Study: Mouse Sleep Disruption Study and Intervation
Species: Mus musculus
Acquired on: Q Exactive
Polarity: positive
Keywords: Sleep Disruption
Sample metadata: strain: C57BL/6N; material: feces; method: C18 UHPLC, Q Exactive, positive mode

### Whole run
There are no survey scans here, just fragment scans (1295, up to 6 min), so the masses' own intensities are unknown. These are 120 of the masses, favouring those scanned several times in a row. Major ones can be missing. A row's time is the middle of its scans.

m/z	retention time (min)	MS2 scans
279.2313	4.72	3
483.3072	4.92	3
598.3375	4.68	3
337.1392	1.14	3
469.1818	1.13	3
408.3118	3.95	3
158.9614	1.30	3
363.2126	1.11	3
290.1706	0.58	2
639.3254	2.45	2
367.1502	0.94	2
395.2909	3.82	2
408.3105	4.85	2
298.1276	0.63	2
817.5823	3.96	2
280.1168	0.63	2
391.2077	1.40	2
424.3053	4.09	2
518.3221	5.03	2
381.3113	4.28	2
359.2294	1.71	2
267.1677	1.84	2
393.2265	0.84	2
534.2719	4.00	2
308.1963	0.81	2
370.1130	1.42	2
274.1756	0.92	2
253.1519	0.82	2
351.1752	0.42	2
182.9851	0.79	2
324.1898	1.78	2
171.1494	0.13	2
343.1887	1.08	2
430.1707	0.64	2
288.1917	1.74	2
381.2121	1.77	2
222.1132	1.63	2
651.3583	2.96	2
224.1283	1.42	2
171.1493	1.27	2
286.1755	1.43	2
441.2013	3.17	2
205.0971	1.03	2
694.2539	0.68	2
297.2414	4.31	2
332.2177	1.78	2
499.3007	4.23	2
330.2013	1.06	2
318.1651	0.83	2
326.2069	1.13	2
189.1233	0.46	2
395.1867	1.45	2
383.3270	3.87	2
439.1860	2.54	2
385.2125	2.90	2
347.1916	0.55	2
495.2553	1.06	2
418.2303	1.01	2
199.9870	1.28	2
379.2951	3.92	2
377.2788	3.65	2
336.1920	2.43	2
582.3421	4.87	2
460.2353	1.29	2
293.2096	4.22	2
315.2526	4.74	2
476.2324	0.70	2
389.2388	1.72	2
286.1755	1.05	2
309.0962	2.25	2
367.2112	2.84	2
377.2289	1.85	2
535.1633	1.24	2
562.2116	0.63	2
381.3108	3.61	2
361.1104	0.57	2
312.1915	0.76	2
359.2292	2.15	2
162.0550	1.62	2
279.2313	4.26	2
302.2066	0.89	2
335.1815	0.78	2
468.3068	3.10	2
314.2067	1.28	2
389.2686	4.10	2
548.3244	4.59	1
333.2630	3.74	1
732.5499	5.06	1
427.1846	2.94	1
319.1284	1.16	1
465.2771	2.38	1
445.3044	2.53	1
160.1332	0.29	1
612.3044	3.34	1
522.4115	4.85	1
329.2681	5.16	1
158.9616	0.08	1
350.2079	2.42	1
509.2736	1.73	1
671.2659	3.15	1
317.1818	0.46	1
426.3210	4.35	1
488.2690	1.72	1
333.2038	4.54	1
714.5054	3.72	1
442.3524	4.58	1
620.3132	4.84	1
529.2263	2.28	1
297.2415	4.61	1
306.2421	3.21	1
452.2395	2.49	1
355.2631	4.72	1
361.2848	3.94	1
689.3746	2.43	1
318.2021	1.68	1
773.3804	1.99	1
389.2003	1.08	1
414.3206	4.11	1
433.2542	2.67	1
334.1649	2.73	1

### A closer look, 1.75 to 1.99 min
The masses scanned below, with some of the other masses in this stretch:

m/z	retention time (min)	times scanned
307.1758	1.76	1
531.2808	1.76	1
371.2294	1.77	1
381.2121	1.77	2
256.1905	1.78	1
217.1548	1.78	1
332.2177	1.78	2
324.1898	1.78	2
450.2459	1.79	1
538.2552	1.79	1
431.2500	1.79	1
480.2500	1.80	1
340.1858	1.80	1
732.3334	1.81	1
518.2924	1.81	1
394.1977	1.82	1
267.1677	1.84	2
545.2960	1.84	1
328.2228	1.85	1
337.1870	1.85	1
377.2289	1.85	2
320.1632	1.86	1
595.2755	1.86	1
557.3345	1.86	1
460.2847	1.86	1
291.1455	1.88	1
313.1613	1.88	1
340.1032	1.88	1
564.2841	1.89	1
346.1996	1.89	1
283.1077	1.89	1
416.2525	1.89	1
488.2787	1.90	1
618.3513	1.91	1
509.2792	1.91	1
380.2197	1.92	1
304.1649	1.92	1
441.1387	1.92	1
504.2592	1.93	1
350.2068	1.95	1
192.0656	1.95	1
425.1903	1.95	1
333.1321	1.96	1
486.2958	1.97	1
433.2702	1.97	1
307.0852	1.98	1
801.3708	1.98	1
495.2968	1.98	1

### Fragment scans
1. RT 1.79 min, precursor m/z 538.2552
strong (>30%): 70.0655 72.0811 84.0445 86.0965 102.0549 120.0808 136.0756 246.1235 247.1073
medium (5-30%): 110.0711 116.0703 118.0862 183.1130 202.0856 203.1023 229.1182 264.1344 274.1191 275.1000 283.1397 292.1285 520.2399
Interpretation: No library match. No confident formula. By mass alone: 102.0549 C4H8NO2+, 86.0965 C5H12N+, 84.0445 C4H6NO+, 72.0811 C4H10N+, 70.0655 C4H8N+. Often a marker: 86.0965 (leucine or isoleucine immonium), 84.0445 (glutamate or glutamine fragment), 70.0655 (proline immonium); isomers are possible.

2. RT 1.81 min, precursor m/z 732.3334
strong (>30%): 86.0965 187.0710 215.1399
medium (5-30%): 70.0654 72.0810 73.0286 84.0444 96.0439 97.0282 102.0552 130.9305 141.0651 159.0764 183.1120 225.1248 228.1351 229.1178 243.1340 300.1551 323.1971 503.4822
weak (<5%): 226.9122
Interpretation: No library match. No confident formula. By mass alone: 159.0764 C6H11N2O3+, 102.0552 C4H8NO2+, 86.0965 C5H12N+, 72.0810 C4H10N+, 70.0654 C4H8N+. Often a marker: 86.0965 (leucine or isoleucine immonium), 70.0654 (proline immonium); isomers are possible.

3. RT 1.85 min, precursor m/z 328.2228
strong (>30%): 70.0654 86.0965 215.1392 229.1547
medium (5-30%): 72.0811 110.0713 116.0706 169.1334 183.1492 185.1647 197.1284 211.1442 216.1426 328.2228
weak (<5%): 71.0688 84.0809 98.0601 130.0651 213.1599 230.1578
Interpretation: Peaks explained: 229.1547 C11H21N2O3+, 215.1392 C10H19N2O3+, 116.0706 C5H10NO2+, 86.0965 C5H12N+, 72.0811 C4H10N+, 70.0654 C4H8N+. C16H30N3O4+; most likely C16H29N3O4 as [M+H]+. No structure assigned. Class: Carboxylic acids and derivatives.
Chance of each structure for C16H29N3O4 [M+H]+: 28% Ile-Pro-Val, CCC(C)C(N)C(=O)N1CCCC1C(=O)NC(C(=O)O)C(C)C; 10% Leu-Pro-Val, CC(C)CC(N)C(=O)N1CCCC1C(=O)NC(C(=O)O)C(C)C; 3% CCC(C)C(NC(=O)C1CCCN1C(=O)C(N)C(C)C)C(=O)O; 59% something else

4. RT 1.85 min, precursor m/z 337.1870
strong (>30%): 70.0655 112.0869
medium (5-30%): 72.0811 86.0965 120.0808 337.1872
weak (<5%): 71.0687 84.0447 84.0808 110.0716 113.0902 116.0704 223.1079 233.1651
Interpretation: Tentative composition C16H25N4O4+. Another ion of the same compound would help confirm this.

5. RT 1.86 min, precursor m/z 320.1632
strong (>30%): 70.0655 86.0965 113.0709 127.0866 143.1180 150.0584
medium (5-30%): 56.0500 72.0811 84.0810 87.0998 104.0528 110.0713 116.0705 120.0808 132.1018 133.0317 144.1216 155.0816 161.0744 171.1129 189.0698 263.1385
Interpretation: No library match. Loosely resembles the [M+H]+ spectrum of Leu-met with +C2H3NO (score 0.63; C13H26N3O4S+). Ranked ion formulas (unconfirmed): C13H26N3O4S+, score 0.88. Top candidate: [M+H]+ of C13H25N3O4S. Under C13H26N3O4S+: assigned product ions: 150.0584 C5H12NO2S+, 143.1180 C7H15N2O+, 127.0866 C6H11N2O+, 113.0709 C5H9N2O+, 86.0965 C5H12N+, 70.0655 C4H8N+.

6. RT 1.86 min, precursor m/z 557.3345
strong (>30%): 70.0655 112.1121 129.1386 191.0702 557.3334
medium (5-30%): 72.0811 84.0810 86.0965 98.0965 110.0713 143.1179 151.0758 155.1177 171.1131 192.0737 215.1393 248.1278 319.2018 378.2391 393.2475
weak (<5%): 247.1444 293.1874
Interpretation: Assigned product ions: 248.1278 C14H18NO3+, 215.1393 C10H19N2O3+, 191.0702 C11H11O3+, 129.1386 C7H17N2+, 112.1121 C7H14N+, 70.0655 C4H8N+. C30H45N4O6+; most likely C30H44N4O6 as [M+H]+. No structure assigned.

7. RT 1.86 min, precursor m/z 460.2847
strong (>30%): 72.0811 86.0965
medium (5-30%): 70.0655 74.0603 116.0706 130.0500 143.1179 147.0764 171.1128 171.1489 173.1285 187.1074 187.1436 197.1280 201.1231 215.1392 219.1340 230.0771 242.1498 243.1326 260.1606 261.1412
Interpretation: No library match. No confident formula. By mass alone: 147.0764 C5H11N2O3+, 130.0500 C5H8NO3+, 86.0965 C5H12N+, 72.0811 C4H10N+, 70.0655 C4H8N+. Often a marker: 86.0965 (leucine or isoleucine immonium), 70.0655 (proline immonium); isomers are possible.

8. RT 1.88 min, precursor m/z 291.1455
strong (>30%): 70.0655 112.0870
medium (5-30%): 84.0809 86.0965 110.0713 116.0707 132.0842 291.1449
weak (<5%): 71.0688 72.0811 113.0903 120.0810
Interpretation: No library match. Ranked ion formulas (unconfirmed): C14H19N4O3+, score 0.61. Top candidate: [M+H]+ of C14H18N4O3. Under C14H19N4O3+: fragment formulas: 112.0870 C5H10N3+, 86.0965 C5H12N+, 70.0655 C4H8N+.

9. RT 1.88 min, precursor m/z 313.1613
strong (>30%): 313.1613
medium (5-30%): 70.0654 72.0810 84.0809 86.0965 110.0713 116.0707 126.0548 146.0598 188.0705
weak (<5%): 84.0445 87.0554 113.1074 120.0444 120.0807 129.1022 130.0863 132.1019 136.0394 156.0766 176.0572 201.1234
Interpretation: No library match. No confident formula. By mass alone: 116.0707 C5H10NO2+, 86.0965 C5H12N+, 84.0809 C5H10N+, 72.0810 C4H10N+, 70.0654 C4H8N+. Often a marker: 86.0965 (leucine or isoleucine immonium), 84.0809 (lysine or pipecolate immonium), 70.0654 (proline immonium); isomers are possible.

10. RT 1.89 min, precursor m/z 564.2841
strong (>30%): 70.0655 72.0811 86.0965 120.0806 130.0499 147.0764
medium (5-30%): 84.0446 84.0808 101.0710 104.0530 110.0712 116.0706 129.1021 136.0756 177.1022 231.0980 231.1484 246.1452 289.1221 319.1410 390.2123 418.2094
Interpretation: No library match. No confident formula. By mass alone: 147.0764 C5H11N2O3+, 130.0499 C5H8NO3+, 86.0965 C5H12N+, 72.0811 C4H10N+, 70.0655 C4H8N+. Often a marker: 86.0965 (leucine or isoleucine immonium), 70.0655 (proline immonium); isomers are possible.

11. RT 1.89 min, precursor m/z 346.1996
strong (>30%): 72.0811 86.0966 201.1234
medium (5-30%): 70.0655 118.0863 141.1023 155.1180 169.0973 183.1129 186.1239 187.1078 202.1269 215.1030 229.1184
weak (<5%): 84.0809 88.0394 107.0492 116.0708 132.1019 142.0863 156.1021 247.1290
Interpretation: Fragments: 201.1234 C9H17N2O3+, 86.0966 C5H12N+. Tentatively Asp-Leu-Val, CC(C)CC(NC(=O)C(N)CC(=O)O)C(=O)NC(C(=O)O)C(C)C or a related isomer (C15H27N3O6, [M+H]+).
Chance of each structure for C15H27N3O6 [M+H]+: 8% Asp-Leu-Val, CC(C)CC(NC(=O)C(N)CC(=O)O)C(=O)NC(C(=O)O)C(C)C; 7% Asp-Ile-Val, CCC(C)C(NC(=O)C(N)CC(=O)O)C(=O)NC(C(=O)O)C(C)C; 85% something else

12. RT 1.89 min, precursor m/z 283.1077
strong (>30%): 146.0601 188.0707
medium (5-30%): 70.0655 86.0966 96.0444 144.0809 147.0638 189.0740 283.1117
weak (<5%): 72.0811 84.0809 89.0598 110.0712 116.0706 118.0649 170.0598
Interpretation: Composition C16H15N2O3+; not identified further. A better scan would help confirm this.
Chance of each structure for C16H15N2O3 [M]+: 18% O=C(O)C(Cc1c[nH]c2ccccc12)[n+]1cccc(O)c1 (in silico); 82% something else

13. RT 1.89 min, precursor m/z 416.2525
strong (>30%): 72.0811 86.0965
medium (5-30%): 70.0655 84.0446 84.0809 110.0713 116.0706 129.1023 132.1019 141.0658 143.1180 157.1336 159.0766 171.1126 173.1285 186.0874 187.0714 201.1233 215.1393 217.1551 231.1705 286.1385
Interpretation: C18H34N5O6+; most likely C18H33N5O6 as [M+H]+. No structure assigned. A better scan would help confirm this.

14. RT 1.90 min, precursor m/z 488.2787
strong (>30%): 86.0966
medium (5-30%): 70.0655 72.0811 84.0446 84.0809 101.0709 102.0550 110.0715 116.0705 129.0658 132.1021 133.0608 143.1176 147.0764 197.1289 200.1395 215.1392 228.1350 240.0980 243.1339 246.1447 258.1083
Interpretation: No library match. Ranked ion formulas (unconfirmed): C23H42N3O6S+, score 0.18. By mass alone: 129.0658 C5H9N2O2+, 86.0966 C5H12N+, 84.0446 C4H6NO+, 72.0811 C4H10N+, 70.0655 C4H8N+. Often a marker: 86.0966 (leucine or isoleucine immonium), 70.0655 (proline immonium); isomers are possible.

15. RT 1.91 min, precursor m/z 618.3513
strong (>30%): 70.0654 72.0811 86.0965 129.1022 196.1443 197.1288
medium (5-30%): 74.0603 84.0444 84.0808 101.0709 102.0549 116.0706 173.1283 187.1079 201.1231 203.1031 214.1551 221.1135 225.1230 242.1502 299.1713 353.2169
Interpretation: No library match. No confident formula. By mass alone: 101.0709 C4H9N2O+, 86.0965 C5H12N+, 84.0444 C4H6NO+, 72.0811 C4H10N+, 70.0654 C4H8N+. Often a marker: 86.0965 (leucine or isoleucine immonium), 84.0444 (glutamate or glutamine fragment), 70.0654 (proline immonium); isomers are possible.

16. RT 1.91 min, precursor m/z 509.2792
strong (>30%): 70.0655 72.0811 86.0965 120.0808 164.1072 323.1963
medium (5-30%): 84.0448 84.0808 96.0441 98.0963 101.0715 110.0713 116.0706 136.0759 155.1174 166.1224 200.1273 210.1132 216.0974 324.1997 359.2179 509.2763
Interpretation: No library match. No confident formula. By mass alone: 164.1072 C10H14NO+, 136.0759 C8H10NO+, 86.0965 C5H12N+, 72.0811 C4H10N+, 70.0655 C4H8N+. Often a marker: 136.0759 (tyrosine immonium), 86.0965 (leucine or isoleucine immonium), 70.0655 (proline immonium); isomers are possible.

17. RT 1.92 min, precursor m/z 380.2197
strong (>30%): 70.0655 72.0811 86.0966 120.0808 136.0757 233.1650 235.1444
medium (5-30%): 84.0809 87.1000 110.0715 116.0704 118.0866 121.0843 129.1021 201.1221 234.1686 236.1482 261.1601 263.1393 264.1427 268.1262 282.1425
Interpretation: Tentatively Tyr-Val-Val, CC(C)C(NC(=O)C(NC(=O)C(N)Cc1ccc(O)cc1)C(C)C)C(=O)O or a related isomer (C19H29N3O5, [M+H]+).
Chance of each structure for C19H29N3O5 [M+H]+: 35% Tyr-Val-Val, CC(C)C(NC(=O)C(NC(=O)C(N)Cc1ccc(O)cc1)C(C)C)C(=O)O; 65% something else

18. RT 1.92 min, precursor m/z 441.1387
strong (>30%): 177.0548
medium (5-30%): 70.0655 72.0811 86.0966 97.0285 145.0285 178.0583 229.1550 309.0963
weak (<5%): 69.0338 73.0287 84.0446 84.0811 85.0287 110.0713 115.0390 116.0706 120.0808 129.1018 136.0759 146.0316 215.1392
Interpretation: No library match. No confident formula. By mass alone: 86.0966 C5H12N+, 72.0811 C4H10N+, 70.0655 C4H8N+.

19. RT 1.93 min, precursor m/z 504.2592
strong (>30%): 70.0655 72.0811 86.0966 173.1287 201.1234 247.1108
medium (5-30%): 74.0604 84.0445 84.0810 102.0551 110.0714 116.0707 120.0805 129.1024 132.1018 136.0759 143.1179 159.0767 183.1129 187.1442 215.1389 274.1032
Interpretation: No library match. No confident formula. By mass alone: 116.0707 C5H10NO2+, 86.0966 C5H12N+, 74.0604 C3H8NO+, 72.0811 C4H10N+, 70.0655 C4H8N+. Often a marker: 86.0966 (leucine or isoleucine immonium), 70.0655 (proline immonium); isomers are possible.

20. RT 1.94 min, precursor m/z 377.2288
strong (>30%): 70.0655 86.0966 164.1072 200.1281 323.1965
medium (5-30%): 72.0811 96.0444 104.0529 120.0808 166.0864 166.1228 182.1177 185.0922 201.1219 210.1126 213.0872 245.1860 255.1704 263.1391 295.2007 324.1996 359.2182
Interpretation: C17H33N2O7+; most likely C17H32N2O7 as [M+H]+. No structure assigned.

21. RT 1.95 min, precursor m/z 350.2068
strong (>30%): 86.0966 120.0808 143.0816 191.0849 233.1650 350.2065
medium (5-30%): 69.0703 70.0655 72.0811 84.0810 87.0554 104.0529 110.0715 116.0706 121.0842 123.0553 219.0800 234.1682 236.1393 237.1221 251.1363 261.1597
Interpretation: Peaks explained: 233.1650 C14H21N2O+, 143.0816 C6H11N2O2+, 86.0966 C5H12N+. Tentatively Leu-Ala-Phe, CC(C)CC(N)C(=O)NC(C)C(=O)NC(Cc1ccccc1)C(=O)O or a related isomer (C18H27N3O4, [M+H]+). Class: Polypeptides.

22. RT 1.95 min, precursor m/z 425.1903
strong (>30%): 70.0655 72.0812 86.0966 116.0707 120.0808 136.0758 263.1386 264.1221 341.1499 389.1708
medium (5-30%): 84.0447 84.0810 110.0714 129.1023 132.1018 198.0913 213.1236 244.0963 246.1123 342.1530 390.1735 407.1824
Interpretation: Assigned ions: 389.1708 C20H25N2O6+, 341.1499 C19H21N2O4+, 136.0758 C8H10NO+, 116.0707 C5H10NO2+, 86.0966 C5H12N+, 70.0655 C4H8N+. C20H29N2O8+; most likely C20H28N2O8 as [M+H]+. No structure assigned.
Chance of each structure for C20H28N2O8 [M+H]+: 12% O=C(CNC(Cc1ccccc1)C(=O)N1CCCC1C(=O)O)C(O)C(O)C(O)CO (in silico); 4% O=C(O)C1CCCN1C(=O)C(Cc1ccccc1)NCC1(O)OC(CO)C(O)C1O (in silico); 84% something else

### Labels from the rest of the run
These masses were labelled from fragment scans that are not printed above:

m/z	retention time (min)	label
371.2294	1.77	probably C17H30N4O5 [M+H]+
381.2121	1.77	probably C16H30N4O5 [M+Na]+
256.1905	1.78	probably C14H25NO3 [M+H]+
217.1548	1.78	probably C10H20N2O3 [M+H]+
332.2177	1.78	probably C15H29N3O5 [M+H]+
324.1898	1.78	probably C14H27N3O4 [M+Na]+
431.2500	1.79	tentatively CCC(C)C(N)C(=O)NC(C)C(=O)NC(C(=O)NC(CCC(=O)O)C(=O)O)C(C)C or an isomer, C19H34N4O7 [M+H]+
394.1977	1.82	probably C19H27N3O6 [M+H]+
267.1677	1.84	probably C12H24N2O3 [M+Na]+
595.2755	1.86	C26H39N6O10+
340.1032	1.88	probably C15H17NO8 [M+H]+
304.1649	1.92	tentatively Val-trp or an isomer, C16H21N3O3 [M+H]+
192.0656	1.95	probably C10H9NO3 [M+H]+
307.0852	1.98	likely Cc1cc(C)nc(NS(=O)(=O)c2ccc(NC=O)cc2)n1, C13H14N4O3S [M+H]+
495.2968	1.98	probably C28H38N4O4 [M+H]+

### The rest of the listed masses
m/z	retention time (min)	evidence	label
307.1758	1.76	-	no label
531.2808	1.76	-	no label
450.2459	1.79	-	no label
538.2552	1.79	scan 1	no label
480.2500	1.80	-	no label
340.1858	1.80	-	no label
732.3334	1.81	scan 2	no label
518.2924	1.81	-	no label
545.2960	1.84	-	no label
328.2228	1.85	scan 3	probably C16H29N3O4 [M+H]+
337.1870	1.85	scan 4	tentatively C16H25N4O4+
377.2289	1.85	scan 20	probably C17H32N2O7 [M+H]+
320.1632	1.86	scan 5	no label
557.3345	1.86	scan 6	probably C30H44N4O6 [M+H]+
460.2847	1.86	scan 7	no label
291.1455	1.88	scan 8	no label
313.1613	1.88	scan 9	no label
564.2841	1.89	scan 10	no label
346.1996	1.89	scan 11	tentatively Asp-Leu-Val or an isomer, C15H27N3O6 [M+H]+
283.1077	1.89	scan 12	probably C16H15N2O3+
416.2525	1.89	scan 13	probably C18H33N5O6 [M+H]+
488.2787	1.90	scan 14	no label
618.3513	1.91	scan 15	no label
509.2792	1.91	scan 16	no label
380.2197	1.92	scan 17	tentatively Tyr-Val-Val or an isomer, C19H29N3O5 [M+H]+
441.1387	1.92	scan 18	no label
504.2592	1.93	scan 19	no label
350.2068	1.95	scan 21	tentatively Leu-Ala-Phe or an isomer, C18H27N3O4 [M+H]+
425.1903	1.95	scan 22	probably C20H28N2O8 [M+H]+
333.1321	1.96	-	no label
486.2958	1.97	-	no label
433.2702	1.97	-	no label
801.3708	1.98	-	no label